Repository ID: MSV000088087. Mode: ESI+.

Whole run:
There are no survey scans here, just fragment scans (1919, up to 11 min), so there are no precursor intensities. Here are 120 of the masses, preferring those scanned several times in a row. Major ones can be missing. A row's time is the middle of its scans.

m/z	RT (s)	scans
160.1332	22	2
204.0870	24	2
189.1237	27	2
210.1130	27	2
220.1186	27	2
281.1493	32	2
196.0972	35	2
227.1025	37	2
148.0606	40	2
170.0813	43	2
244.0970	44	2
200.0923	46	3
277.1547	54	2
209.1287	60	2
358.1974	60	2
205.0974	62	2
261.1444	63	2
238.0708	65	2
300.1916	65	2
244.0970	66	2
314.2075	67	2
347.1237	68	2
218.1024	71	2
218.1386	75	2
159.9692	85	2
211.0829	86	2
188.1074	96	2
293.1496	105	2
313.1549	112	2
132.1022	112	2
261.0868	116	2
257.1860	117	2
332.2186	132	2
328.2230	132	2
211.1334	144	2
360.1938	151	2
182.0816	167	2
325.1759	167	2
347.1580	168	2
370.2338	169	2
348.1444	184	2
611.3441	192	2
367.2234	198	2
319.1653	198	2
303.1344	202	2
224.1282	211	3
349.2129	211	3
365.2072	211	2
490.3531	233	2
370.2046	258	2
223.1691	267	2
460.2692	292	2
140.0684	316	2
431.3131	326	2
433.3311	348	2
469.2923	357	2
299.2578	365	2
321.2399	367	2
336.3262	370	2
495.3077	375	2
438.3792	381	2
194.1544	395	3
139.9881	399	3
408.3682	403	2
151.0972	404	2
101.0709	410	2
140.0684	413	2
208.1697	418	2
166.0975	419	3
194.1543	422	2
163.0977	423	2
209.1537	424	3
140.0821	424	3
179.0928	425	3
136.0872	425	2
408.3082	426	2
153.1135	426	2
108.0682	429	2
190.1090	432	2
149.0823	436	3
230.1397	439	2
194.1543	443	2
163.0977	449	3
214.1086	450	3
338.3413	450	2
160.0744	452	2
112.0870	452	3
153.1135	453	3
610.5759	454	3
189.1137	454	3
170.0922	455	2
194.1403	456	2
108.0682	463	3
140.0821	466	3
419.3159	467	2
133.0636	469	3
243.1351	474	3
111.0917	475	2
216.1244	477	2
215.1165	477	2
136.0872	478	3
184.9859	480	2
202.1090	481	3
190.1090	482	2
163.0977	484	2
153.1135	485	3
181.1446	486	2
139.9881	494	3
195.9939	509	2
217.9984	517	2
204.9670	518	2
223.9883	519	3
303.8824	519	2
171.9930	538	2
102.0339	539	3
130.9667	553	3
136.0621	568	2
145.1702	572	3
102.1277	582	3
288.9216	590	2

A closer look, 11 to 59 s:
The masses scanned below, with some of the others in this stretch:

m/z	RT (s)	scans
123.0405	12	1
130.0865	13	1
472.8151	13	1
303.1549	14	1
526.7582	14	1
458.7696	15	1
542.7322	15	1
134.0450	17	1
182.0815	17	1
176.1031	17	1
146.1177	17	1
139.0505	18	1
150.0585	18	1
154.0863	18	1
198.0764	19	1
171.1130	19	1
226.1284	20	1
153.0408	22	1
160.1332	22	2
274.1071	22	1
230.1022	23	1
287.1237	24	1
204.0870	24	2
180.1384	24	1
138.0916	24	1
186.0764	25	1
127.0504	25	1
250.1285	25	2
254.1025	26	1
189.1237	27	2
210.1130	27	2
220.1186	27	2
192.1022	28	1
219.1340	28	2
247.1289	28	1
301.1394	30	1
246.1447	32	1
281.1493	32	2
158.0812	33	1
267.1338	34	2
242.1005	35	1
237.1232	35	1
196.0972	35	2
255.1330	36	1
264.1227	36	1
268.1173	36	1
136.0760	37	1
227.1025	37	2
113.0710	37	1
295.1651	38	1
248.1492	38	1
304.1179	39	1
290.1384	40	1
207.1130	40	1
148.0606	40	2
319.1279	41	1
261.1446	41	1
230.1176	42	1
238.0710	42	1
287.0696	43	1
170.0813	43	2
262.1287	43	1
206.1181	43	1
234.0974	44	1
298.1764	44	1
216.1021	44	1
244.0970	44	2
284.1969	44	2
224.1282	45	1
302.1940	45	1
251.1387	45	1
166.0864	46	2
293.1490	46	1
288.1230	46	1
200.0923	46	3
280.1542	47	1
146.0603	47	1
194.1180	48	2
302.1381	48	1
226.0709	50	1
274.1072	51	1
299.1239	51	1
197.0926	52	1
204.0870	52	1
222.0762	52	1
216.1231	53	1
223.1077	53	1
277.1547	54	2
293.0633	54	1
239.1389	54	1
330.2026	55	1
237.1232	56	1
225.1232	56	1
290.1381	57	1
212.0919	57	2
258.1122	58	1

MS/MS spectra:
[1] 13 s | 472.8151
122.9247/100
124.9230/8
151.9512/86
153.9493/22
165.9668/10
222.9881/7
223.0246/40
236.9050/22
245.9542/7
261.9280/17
Likely inorganic or metal-containing ion. (p = 0.65)

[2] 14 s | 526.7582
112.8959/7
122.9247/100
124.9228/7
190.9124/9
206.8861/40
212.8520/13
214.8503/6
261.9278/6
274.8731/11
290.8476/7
Likely inorganic or metal-containing ion. (p = 0.80)

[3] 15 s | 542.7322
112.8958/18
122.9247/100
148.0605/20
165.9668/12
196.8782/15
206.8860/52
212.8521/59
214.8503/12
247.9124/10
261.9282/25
Likely inorganic or metal-containing ion. (p = 0.80)

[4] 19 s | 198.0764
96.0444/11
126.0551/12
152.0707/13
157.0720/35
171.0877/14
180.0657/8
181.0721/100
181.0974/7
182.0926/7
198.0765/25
The ion is C9H12NO4+. A better scan would help confirm this.

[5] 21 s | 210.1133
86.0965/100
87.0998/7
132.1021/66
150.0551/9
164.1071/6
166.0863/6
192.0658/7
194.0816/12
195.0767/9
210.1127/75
The ion is C11H16NO3+. (p = 0.98).
Peak assignments:
  86.0965 = C5H12N+
  150.0551 = C8H8NO2+ loss of C3H8O
  164.1071 = C10H14NO+ loss of CH2O2
  166.0863 = C9H12NO2+ loss of C2H4O
  194.0816 = C10H12NO3+ loss of CH4
  210.1127 = precursor

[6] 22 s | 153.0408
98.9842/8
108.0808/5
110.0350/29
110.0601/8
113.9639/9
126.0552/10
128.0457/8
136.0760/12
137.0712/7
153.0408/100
C5H5N4O2+; most likely C5H4N4O2 as [M+H]+. No structure assigned.

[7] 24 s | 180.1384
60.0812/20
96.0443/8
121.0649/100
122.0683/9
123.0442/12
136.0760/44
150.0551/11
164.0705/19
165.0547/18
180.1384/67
Likely Candicine, C[N+](C)(C)CCc1ccc(O)cc1 (C11H18NO, [M]+). (p = 0.80).
Structure candidates for C11H18NO [M]+, most likely first:
  Candicine, C[N+](C)(C)CCc1ccc(O)cc1 80%
  none of these 20%
Peak assignments:
  60.0812 = C3H10N+ protonated trimethylamine
  96.0443 = C5H6NO+ loss of C6H12
  121.0649 = C8H9O+ (piece *CCc1ccc(O)cc1)
  136.0760 = C8H10NO+ loss of C3H8
  180.1384 = precursor

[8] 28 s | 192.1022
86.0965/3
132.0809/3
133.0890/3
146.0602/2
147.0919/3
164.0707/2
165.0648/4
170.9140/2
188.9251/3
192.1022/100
Best ion formula, uncertain: C11H14NO2+. May be an in-source fragment. (p = 0.81).
Peak assignments:
  132.0809 = C9H10N+ loss of C2H4O2
  133.0890 = C9H11N+•
  146.0602 = C9H8NO+ loss of C2H6O
  164.0707 = C9H10NO2+ loss of C2H4
  192.1022 = precursor

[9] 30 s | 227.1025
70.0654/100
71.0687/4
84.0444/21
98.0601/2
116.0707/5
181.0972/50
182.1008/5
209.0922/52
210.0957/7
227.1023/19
The ion is C10H15N2O4+. (p = 1.00).
Peak assignments:
  70.0654 = C4H8N+
  84.0444 = C4H6NO+
  116.0707 = C5H10NO2+
  181.0972 = C9H13N2O2+ loss of CH2O2
  209.0922 = C10H13N2O3+ loss of H2O
  227.1023 = precursor

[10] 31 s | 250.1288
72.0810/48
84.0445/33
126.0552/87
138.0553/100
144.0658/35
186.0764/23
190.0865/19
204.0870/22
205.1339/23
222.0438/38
C10H20NO6+; most likely C10H19NO6 as [M+H]+. No structure assigned. (p = 0.96).
Structure candidates for C10H19NO6 [M+H]+, most likely first:
  CCOC1OC(CO)C(O)C(O)C1NC(C)=O 40%
  COC1OC(CO)C(O)C(OC)C1NC(C)=O 5%
  none of these 55%
Peak assignments:
  72.0810 = C4H10N+
  84.0445 = C4H6NO+
  126.0552 = C6H8NO2+
  138.0553 = C7H8NO2+
  144.0658 = C6H10NO3+
  186.0764 = C8H12NO4+
  204.0870 = C8H14NO5+ loss of C2H6O

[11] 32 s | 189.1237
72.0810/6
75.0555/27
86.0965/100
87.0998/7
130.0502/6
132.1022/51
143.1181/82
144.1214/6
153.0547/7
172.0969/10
C8H17N2O3+; most likely C8H16N2O3 as [M+H]+. No structure assigned. (p = 0.93).
Structure candidates for C8H16N2O3 [M+H]+, most likely first:
  Gly-Ile, CCC(C)C(NC(=O)CN)C(=O)O 15%
  Gly-Leu, CC(C)CC(NC(=O)CN)C(=O)O 12%
  none of these 73%
Peak assignments:
  72.0810 = C4H10N+
  75.0555 = C2H7N2O+
  86.0965 = C5H12N+
  130.0502 = C5H8NO3+ loss of C3H9N
  132.1022 = C6H14NO2+ loss of C2H3NO
  143.1181 = C7H15N2O+ loss of CH2O2
  172.0969 = C8H14NO3+ loss of NH3

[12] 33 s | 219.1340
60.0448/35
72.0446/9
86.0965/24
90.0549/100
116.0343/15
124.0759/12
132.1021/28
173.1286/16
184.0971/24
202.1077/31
C9H19N2O4+; most likely C9H18N2O4 as [M+H]+. No structure assigned. (p = 0.96).
Structure candidates for C9H18N2O4 [M+H]+, most likely first:
  Pantothenamide, CC(C)(CO)C(O)C(=O)NCCC(N)=O 47%
  CC(C)(CN)C(O)C(=O)NCCC(=O)O 4%
  none of these 49%
Peak assignments:
  60.0448 = C2H6NO+
  72.0446 = C3H6NO+
  86.0965 = C5H12N+
  90.0549 = C3H8NO2+
  116.0343 = C4H6NO3+
  124.0759 = C7H10NO+
  132.1021 = C6H14NO2+ loss of C3H5NO2
  173.1286 = C8H17N2O2+ loss of CH2O2
  184.0971 = C9H14NO3+ loss of H2O + NH3
  202.1077 = C9H16NO4+ loss of NH3

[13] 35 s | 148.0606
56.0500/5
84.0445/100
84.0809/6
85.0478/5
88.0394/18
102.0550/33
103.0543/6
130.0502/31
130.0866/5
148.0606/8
[M+H]+ of C5H9NO4: glutamic acid, NC(CCC(=O)O)C(=O)O. (p = 0.91).
Structure candidates for C5H9NO4 [M+H]+, most likely first:
  glutamic acid, NC(CCC(=O)O)C(=O)O 91%
  none of these 9%
Peak assignments:
  56.0500 = C3H6N+ loss of C2H4O4
  84.0445 = C4H6NO+ loss of CH2O2 + H2O
  88.0394 = C3H6NO2+ loss of C2H4O2
  102.0550 = C4H8NO2+ loss of CH2O2
  130.0502 = C5H8NO3+ loss of H2O
  148.0606 = precursor

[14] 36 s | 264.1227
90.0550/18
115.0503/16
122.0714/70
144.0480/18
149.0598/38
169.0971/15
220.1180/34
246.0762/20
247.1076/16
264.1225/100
Best ion formula, uncertain: C14H18NO4+. A better scan would help confirm this.

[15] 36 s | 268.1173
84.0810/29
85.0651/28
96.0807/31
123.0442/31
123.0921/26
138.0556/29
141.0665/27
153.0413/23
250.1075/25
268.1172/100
Best ion formula, uncertain: C13H18NO5+. (p = 0.67).
Peak assignments:
  84.0810 = C5H10N+
  85.0651 = C5H9O+
  96.0807 = C6H10N+
  123.0442 = C7H7O2+
  138.0556 = C7H8NO2+
  153.0413 = C7H7NO3+•
  250.1075 = C13H16NO4+ loss of H2O
  268.1172 = precursor

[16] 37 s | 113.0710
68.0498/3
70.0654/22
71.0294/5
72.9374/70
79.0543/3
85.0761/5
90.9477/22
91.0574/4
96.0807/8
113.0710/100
Best ion formula, uncertain: C5H9N2O+. A better scan would help confirm this.

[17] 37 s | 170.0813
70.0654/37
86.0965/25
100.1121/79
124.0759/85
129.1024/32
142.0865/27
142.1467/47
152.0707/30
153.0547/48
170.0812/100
The ion is C8H12NO3+. (p = 0.93).
Peak assignments:
  70.0654 = C4H8N+
  86.0965 = C5H12N+ loss of C3O3
  124.0759 = C7H10NO+ loss of CH2O2
  142.0865 = C7H12NO2+ loss of CO
  152.0707 = C8H10NO2+ loss of H2O
  153.0547 = C8H9O3+ loss of NH3
  170.0812 = precursor

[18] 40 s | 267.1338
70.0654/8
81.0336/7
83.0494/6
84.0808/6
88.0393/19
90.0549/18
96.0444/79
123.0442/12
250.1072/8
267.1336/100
The ion is C13H19N2O4+. (p = 0.94). Likely class: Carboxylic acids and derivatives.
Peak assignments:
  70.0654 = C4H8N+
  81.0336 = C5H5O+
  83.0494 = C5H7O+
  84.0808 = C5H10N+
  88.0393 = C3H6NO2+
  90.0549 = C3H8NO2+
  96.0444 = C5H6NO+
  123.0442 = C7H7O2+
  250.1072 = C13H16NO4+ loss of NH3
  267.1336 = precursor

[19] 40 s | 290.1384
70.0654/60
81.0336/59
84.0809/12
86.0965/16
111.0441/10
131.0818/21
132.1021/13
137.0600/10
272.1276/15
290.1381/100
C16H20NO4+; most likely C16H19NO4 as [M+H]+. No structure assigned. A better scan would help confirm this. (p = 0.72).
Peak assignments:
  70.0654 = C4H8N+
  81.0336 = C5H5O+
  84.0809 = C5H10N+
  86.0965 = C5H12N+
  111.0441 = C6H7O2+
  132.1021 = C6H14NO2+
  137.0600 = C8H9O2+
  272.1276 = C16H18NO3+ loss of H2O
  290.1381 = precursor

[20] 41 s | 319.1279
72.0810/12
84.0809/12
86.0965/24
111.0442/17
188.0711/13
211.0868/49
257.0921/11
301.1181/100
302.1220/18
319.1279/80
C16H19N2O5+; most likely C16H18N2O5 as [M+H]+. No structure assigned. A better scan would help confirm this. (p = 0.73).
Structure candidates for C16H18N2O5 [M+H]+, most likely first:
  1-(9H-pyrido[3,4-b]indol-1-yl)pentane-1,2,3,4,5-pentol, OCC(O)C(O)C(O)C(O)c1nccc2c1[nH]c1ccccc12 (in silico) 8%
  OCc1cc2c([nH]c3ccccc32)c(C(O)C(O)C(O)CO)n1 4%
  1-(1H-perimidin-2-yl)pentane-1,2,3,4,5-pentol, OCC(O)C(O)C(O)C(O)C1=Nc2cccc3cccc(c23)N1 3%
  none of these 85%
Peak assignments:
  72.0810 = C4H10N+
  84.0809 = C5H10N+
  86.0965 = C5H12N+
  111.0442 = C6H7O2+
  188.0711 = C11H10NO2+
  211.0868 = C13H11N2O+
  257.0921 = C14H13N2O3+ loss of C2H6O2
  301.1181 = C16H17N2O4+ loss of H2O
  319.1279 = precursor

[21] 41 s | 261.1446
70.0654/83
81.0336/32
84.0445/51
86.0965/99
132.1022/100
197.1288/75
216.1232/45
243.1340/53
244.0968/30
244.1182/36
C11H21N2O5+; most likely C11H20N2O5 as [M+H]+. No structure assigned. (p = 0.97).
Structure candidates for C11H20N2O5 [M+H]+, most likely first:
  gamma-Glutamylleucine, CC(C)CC(NC(=O)CCC(N)C(=O)O)C(=O)O 8%
  glutamylisoleucine, CCC(C)C(NC(=O)C(N)CCC(=O)O)C(=O)O 4%
  none of these 88%
Peak assignments:
  70.0654 = C4H8N+
  81.0336 = C5H5O+
  84.0445 = C4H6NO+
  86.0965 = C5H12N+
  132.1022 = C6H14NO2+
  197.1288 = C10H17N2O2+ loss of CH2O2 + H2O
  216.1232 = C10H18NO4+ loss of CH3NO
  243.1340 = C11H19N2O4+ loss of H2O
  244.1182 = C11H18NO5+ loss of NH3

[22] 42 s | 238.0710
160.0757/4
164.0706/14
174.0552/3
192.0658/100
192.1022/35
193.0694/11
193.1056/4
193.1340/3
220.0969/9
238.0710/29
C11H12NO5+; most likely C11H11NO5 as [M+H]+. No structure assigned. (p = 0.96).
Peak assignments:
  164.0706 = C9H10NO2+ loss of C2H2O3
  192.0658 = C10H10NO3+ loss of CH2O2
  238.0710 = precursor

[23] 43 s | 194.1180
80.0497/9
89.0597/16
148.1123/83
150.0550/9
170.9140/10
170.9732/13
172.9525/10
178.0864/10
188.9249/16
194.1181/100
C11H16NO2+; most likely C11H15NO2 as [M+H]+. No structure assigned. (p = 0.95).
Structure candidates for C11H15NO2 [M+H]+, most likely first:
  N,N-Dimethyl-phenylalanine, CN(C)C(Cc1ccccc1)C(=O)O 27%
  none of these 73%
Peak assignments:
  80.0497 = C5H6N+
  148.1123 = C10H14N+ loss of CH2O2
  150.0550 = C8H8NO2+ loss of C3H8
  178.0864 = C10H12NO2+ loss of CH4
  194.1181 = precursor

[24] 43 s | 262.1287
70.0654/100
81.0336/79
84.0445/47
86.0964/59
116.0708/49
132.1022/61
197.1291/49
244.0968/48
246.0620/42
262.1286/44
C11H20NO6+; most likely C11H19NO6 as [M+H]+. No structure assigned. (p = 0.92).
Peak assignments:
  70.0654 = C4H8N+
  81.0336 = C5H5O+
  84.0445 = C4H6NO+
  86.0964 = C5H12N+
  116.0708 = C5H10NO2+
  132.1022 = C6H14NO2+
  262.1286 = precursor

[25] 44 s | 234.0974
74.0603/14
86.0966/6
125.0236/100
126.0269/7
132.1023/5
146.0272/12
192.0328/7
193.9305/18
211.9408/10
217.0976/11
C9H16NO6+; most likely C9H12O6 as [M+NH4]+. No structure assigned. (p = 0.82).
Structure candidates for C9H12O6 [M+NH4]+, most likely first:
  O=C(O)c1ccc(COCC(O)CO)o1 (in silico) 9%
  O=C(OCC(O)CO)c1ccc(CO)o1 (in silico) 3%
  none of these 88%
Peak assignments:
  125.0236 = C6H5O3+

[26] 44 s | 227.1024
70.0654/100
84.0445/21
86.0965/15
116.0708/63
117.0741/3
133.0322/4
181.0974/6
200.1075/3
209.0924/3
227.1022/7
[M+H]+ of C10H14N2O4. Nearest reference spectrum PyroGlu-Pro, C1(=O)CCC(C(=O)N2CCCC2C(=O)O)N1; the fit is partial, so an isomer is as likely.
Peak assignments:
  70.0654 = C4H8N+
  84.0445 = C4H6NO+
  86.0965 = C5H12N+
  116.0708 = C5H10NO2+
  181.0974 = C9H13N2O2+ loss of CH2O2
  209.0924 = C10H13N2O3+ loss of H2O
  227.1022 = precursor

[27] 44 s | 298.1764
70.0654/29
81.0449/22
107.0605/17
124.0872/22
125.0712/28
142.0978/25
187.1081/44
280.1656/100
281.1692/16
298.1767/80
C14H24N3O4+; most likely C14H23N3O4 as [M+H]+. No structure assigned. (p = 0.92).
Structure candidates for C14H23N3O4 [M+H]+, most likely first:
  O=C(O)CCCCCCC(=O)NC(CO)Cc1cnc[nH]1 (in silico) 20%
  none of these 80%
Peak assignments:
  70.0654 = C4H8N+
  81.0449 = C4H5N2+
  107.0605 = C6H7N2+
  124.0872 = C6H10N3+
  125.0712 = C6H9N2O+
  142.0978 = C6H12N3O+
  187.1081 = C8H15N2O3+
  280.1656 = C14H22N3O3+ loss of H2O
  298.1767 = precursor

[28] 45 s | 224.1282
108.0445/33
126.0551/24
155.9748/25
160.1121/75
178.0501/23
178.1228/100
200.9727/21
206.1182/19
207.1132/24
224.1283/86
The ion is C12H18NO3+. (p = 1.00).
Peak assignments:
  108.0445 = C6H6NO+
  126.0551 = C6H8NO2+ loss of C6H10O
  160.1121 = C11H14N+ loss of CH2O2 + H2O
  178.1228 = C11H16NO+ loss of CH2O2
  206.1182 = C12H16NO2+ loss of H2O
  224.1283 = precursor

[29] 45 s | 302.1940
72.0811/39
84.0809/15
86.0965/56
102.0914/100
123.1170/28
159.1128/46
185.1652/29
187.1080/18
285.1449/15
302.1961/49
Best ion formula, uncertain: C15H28NO5+. (p = 0.71).
Peak assignments:
  72.0811 = C4H10N+
  84.0809 = C5H10N+
  86.0965 = C5H12N+
  102.0914 = C5H12NO+
  123.1170 = C9H15+
  302.1961 = precursor

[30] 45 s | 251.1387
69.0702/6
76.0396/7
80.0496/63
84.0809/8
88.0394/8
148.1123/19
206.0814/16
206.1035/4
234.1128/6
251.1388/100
The ion is C13H19N2O3+. (p = 0.93).
Peak assignments:
  69.0702 = C5H9+
  76.0396 = C2H6NO2+
  80.0496 = C5H6N+
  84.0809 = C5H10N+
  88.0394 = C3H6NO2+
  148.1123 = C10H14N+
  206.0814 = C11H12NO3+ loss of C2H7N
  234.1128 = C13H16NO3+ loss of NH3
  251.1388 = precursor

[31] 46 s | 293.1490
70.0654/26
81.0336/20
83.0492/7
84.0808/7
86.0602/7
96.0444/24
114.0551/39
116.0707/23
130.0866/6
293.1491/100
C15H21N2O4+ fits the precursor's mass; [M+H]+ of C15H20N2O4. Structure not assigned.
Peak assignments:
  70.0654 = C4H8N+
  81.0336 = C5H5O+
  83.0492 = C5H7O+
  84.0808 = C5H10N+
  86.0602 = C4H8NO+
  96.0444 = C5H6NO+
  114.0551 = C5H8NO2+
  116.0707 = C5H10NO2+
  130.0866 = C6H12NO2+
  293.1491 = precursor

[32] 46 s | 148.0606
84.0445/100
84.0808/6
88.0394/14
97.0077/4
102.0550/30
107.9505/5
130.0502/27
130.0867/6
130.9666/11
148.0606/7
[M+H]+ of C5H9NO4. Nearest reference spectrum glutamic acid, NC(CCC(=O)O)C(=O)O; the fit is partial, so an isomer is as likely.
Peak assignments:
  84.0445 = C4H6NO+ loss of CH2O2 + H2O
  102.0550 = C4H8NO2+ loss of CH2O2
  130.0502 = C5H8NO3+ loss of H2O
  148.0606 = precursor

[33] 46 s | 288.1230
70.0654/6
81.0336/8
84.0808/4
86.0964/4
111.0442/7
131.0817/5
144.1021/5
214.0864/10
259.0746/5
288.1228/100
C16H18NO4+; most likely C16H17NO4 as [M+H]+. No structure assigned. (p = 0.79).
Peak assignments:
  70.0654 = C4H8N+
  81.0336 = C5H5O+
  84.0808 = C5H10N+
  86.0964 = C5H12N+
  111.0442 = C6H7O2+
  214.0864 = C13H12NO2+ loss of C3H6O2
  288.1228 = precursor

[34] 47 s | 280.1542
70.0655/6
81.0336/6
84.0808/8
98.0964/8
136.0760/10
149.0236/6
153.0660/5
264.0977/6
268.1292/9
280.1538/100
The ion is C15H22NO4+. (p = 0.94).
Peak assignments:
  70.0655 = C4H8N+
  81.0336 = C5H5O+
  84.0808 = C5H10N+
  98.0964 = C6H12N+
  136.0760 = C8H10NO+
  149.0236 = C8H5O3+
  280.1538 = precursor

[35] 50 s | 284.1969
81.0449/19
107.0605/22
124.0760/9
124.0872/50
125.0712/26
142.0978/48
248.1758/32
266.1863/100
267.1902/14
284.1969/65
C14H26N3O3+; most likely C14H25N3O3 as [M+H]+. No structure assigned. (p = 0.96).
Structure candidates for C14H25N3O3 [M+H]+, most likely first:
  CCCCCC(O)CC(=O)NC(CO)Cc1cnc[nH]1 (in silico) 7%
  CCC(O)CCCCC(=O)NC(CO)Cc1cnc[nH]1 (in silico) 3%
  O=C(CCCCCCCO)NC(CO)Cc1cnc[nH]1 (in silico) 3%
  none of these 87%
Peak assignments:
  81.0449 = C4H5N2+
  107.0605 = C6H7N2+
  124.0760 = C7H10NO+
  124.0872 = C6H10N3+
  125.0712 = C6H9N2O+
  142.0978 = C6H12N3O+
  248.1758 = C14H22N3O+ loss of 2 H2O
  266.1863 = C14H24N3O2+ loss of H2O
  284.1969 = precursor

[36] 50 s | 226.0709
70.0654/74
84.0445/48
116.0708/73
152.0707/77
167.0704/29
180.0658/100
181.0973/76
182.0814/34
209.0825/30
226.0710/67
The ion is C10H12NO5+. (p = 0.94).
Peak assignments:
  70.0654 = C4H8N+
  84.0445 = C4H6NO+
  152.0707 = C8H10NO2+ loss of C2H2O3
  167.0704 = C9H11O3+ loss of CHNO2
  180.0658 = C9H10NO3+ loss of CH2O2
  182.0814 = C9H12NO3+ loss of CO2
  226.0710 = precursor

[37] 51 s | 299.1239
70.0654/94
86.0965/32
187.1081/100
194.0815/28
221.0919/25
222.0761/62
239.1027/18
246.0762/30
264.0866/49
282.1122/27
Best ion formula, uncertain: C13H19N2O6+. (p = 0.74).
Structure candidates for C13H15NO6 [M+NH4]+, most likely first:
  O=C(O)CCc1cc(O)c2n(c1=O)C(C(=O)O)CCC2 16%
  none of these 84%
Peak assignments:
  70.0654 = C4H8N+
  86.0965 = C5H12N+
  187.1081 = C8H15N2O3+
  194.0815 = C10H12NO3+
  221.0919 = C11H13N2O3+ loss of C2H6O3
  222.0761 = C11H12NO4+ loss of C2H7NO2
  239.1027 = C11H15N2O4+ loss of C2H4O2
  246.0762 = C13H12NO4+ loss of 2 H2O + NH3
  264.0866 = C13H14NO5+ loss of H2O + NH3

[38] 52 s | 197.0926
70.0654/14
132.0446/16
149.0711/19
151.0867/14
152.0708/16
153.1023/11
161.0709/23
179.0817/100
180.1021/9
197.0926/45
The ion is C9H13N2O3+. (p = 0.98).
Peak assignments:
  70.0654 = C4H8N+
  132.0446 = C8H6NO+
  149.0711 = C8H9N2O+ loss of CH4O2
  151.0867 = C8H11N2O+ loss of CH2O2
  152.0708 = C8H10NO2+ loss of CH3NO
  153.1023 = C8H13N2O+ loss of CO2
  161.0709 = C9H9N2O+ loss of 2 H2O
  179.0817 = C9H11N2O2+ loss of H2O
  197.0926 = precursor

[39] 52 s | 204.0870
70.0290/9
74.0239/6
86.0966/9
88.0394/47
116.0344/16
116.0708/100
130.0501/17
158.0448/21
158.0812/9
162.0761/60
The ion is C8H14NO5+. (p = 1.00). Likely class: Carboxylic acids and derivatives.
Peak assignments:
  70.0290 = C3H4NO+
  74.0239 = C2H4NO2+
  86.0966 = C5H12N+
  88.0394 = C3H6NO2+
  116.0344 = C4H6NO3+ loss of C4H8O2
  116.0708 = C5H10NO2+ loss of C3H4O3
  130.0501 = C5H8NO3+ loss of C3H6O2
  158.0448 = C6H8NO4+ loss of C2H6O
  158.0812 = C7H12NO3+ loss of CH2O2
  162.0761 = C6H12NO4+ loss of C2H2O

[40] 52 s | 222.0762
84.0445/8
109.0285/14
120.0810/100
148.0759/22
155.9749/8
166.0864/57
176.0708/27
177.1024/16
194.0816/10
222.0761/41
The ion is C11H12NO4+. (p = 0.99).
Peak assignments:
  84.0445 = C4H6NO+
  109.0285 = C6H5O2+
  120.0810 = C8H10N+
  148.0759 = C9H10NO+ loss of C2H2O3
  166.0864 = C9H12NO2+ loss of C2O2
  176.0708 = C10H10NO2+ loss of CH2O2
  194.0816 = C10H12NO3+ loss of CO
  222.0761 = precursor

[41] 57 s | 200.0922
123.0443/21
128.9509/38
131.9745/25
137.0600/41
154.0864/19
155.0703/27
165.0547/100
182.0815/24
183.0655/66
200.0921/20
Best ion formula, uncertain: C9H14NO4+. (p = 0.85).
Peak assignments:
  123.0443 = C7H7O2+ loss of C2H7NO2
  137.0600 = C8H9O2+ loss of CH5NO2
  154.0864 = C8H12NO2+ loss of CH2O2
  155.0703 = C8H11O3+ loss of CH3NO
  165.0547 = C9H9O3+ loss of H2O + NH3
  182.0815 = C9H12NO3+ loss of H2O
  183.0655 = C9H11O4+ loss of NH3
  200.0921 = precursor

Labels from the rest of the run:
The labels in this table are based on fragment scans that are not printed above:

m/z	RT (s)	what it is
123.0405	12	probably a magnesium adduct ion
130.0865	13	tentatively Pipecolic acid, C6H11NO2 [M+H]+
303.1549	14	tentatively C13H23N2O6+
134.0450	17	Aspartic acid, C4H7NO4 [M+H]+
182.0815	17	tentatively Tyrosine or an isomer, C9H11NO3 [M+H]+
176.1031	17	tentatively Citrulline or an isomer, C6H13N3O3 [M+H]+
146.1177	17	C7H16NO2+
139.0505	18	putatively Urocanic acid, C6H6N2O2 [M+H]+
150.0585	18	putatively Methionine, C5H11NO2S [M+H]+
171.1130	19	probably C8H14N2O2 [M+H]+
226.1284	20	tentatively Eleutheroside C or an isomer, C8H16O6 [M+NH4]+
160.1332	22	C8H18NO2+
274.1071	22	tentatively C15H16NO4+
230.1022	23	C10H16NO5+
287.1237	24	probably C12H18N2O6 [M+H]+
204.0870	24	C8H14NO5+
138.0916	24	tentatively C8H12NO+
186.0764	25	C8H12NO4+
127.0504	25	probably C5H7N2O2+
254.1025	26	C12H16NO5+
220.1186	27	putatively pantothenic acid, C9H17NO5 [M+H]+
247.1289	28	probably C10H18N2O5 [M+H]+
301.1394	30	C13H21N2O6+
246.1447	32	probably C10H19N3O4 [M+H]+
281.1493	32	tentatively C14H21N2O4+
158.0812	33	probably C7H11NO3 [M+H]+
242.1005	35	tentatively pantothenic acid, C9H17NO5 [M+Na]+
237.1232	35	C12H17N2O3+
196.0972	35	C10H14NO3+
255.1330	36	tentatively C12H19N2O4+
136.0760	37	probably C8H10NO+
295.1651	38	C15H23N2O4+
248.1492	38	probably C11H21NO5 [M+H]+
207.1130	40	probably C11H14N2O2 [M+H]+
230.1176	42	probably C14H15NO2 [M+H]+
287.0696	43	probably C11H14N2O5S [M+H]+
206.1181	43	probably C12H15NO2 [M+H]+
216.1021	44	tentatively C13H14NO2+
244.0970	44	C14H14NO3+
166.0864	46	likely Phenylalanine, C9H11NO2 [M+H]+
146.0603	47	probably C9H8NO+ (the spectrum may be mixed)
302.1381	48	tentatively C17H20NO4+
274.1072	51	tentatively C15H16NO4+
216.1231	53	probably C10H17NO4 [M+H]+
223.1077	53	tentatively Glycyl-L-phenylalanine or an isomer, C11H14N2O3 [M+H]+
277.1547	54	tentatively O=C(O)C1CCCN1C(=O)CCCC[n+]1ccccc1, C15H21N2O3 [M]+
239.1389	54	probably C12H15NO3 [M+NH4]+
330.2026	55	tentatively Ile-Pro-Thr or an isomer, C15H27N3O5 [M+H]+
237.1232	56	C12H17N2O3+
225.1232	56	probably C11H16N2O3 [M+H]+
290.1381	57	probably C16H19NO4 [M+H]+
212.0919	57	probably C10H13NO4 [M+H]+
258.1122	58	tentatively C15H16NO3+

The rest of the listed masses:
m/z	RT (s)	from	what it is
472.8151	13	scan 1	probably an inorganic or metal-containing ion
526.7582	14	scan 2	probably an inorganic or metal-containing ion
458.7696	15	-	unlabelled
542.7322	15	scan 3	probably an inorganic or metal-containing ion
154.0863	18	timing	probably [M+H-NH3]+ of the molecule that gives 171.1130 (C8H14N2O2)
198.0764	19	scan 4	probably C9H12NO4+
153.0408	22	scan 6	probably C5H4N4O2 [M+H]+
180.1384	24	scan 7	likely Candicine, C11H18NO [M]+
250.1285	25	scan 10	probably C10H19NO6 [M+H]+
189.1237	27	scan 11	probably C8H16N2O3 [M+H]+
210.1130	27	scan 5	C11H16NO3+
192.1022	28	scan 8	tentatively C11H14NO2+
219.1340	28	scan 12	probably C9H18N2O4 [M+H]+
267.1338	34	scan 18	C13H19N2O4+
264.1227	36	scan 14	tentatively C14H18NO4+
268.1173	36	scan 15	tentatively C13H18NO5+
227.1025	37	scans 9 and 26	tentatively PyroGlu-Pro or an isomer, C10H14N2O4 [M+H]+
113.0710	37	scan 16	tentatively C5H9N2O+
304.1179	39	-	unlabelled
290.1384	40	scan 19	probably C16H19NO4 [M+H]+
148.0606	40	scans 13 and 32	glutamic acid, C5H9NO4 [M+H]+
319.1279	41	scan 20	probably C16H18N2O5 [M+H]+
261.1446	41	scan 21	probably C11H20N2O5 [M+H]+
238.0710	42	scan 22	probably C11H11NO5 [M+H]+
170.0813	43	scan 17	C8H12NO3+
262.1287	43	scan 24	probably C11H19NO6 [M+H]+
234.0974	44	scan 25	probably C9H12O6 [M+NH4]+
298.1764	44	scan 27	probably C14H23N3O4 [M+H]+
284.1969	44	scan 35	probably C14H25N3O3 [M+H]+
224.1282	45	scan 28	C12H18NO3+
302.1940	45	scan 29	tentatively C15H28NO5+
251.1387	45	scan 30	C13H19N2O3+
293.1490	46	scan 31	probably C15H20N2O4 [M+H]+
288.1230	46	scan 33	probably C16H17NO4 [M+H]+
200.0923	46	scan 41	tentatively C9H14NO4+
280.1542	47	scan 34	C15H22NO4+
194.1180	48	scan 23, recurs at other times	probably C11H15NO2 [M+H]+ (perhaps background, or a peak's tail)
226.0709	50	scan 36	C10H12NO5+
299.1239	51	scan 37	tentatively C13H19N2O6+
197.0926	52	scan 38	C9H13N2O3+
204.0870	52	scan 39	C8H14NO5+
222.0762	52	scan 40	C11H12NO4+
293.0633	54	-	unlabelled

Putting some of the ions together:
- At 19 s, 2 masses probably come from one molecule, C8H14N2O2: 171.1130 [M+H]+ and 154.0863 [M+H-NH3]+.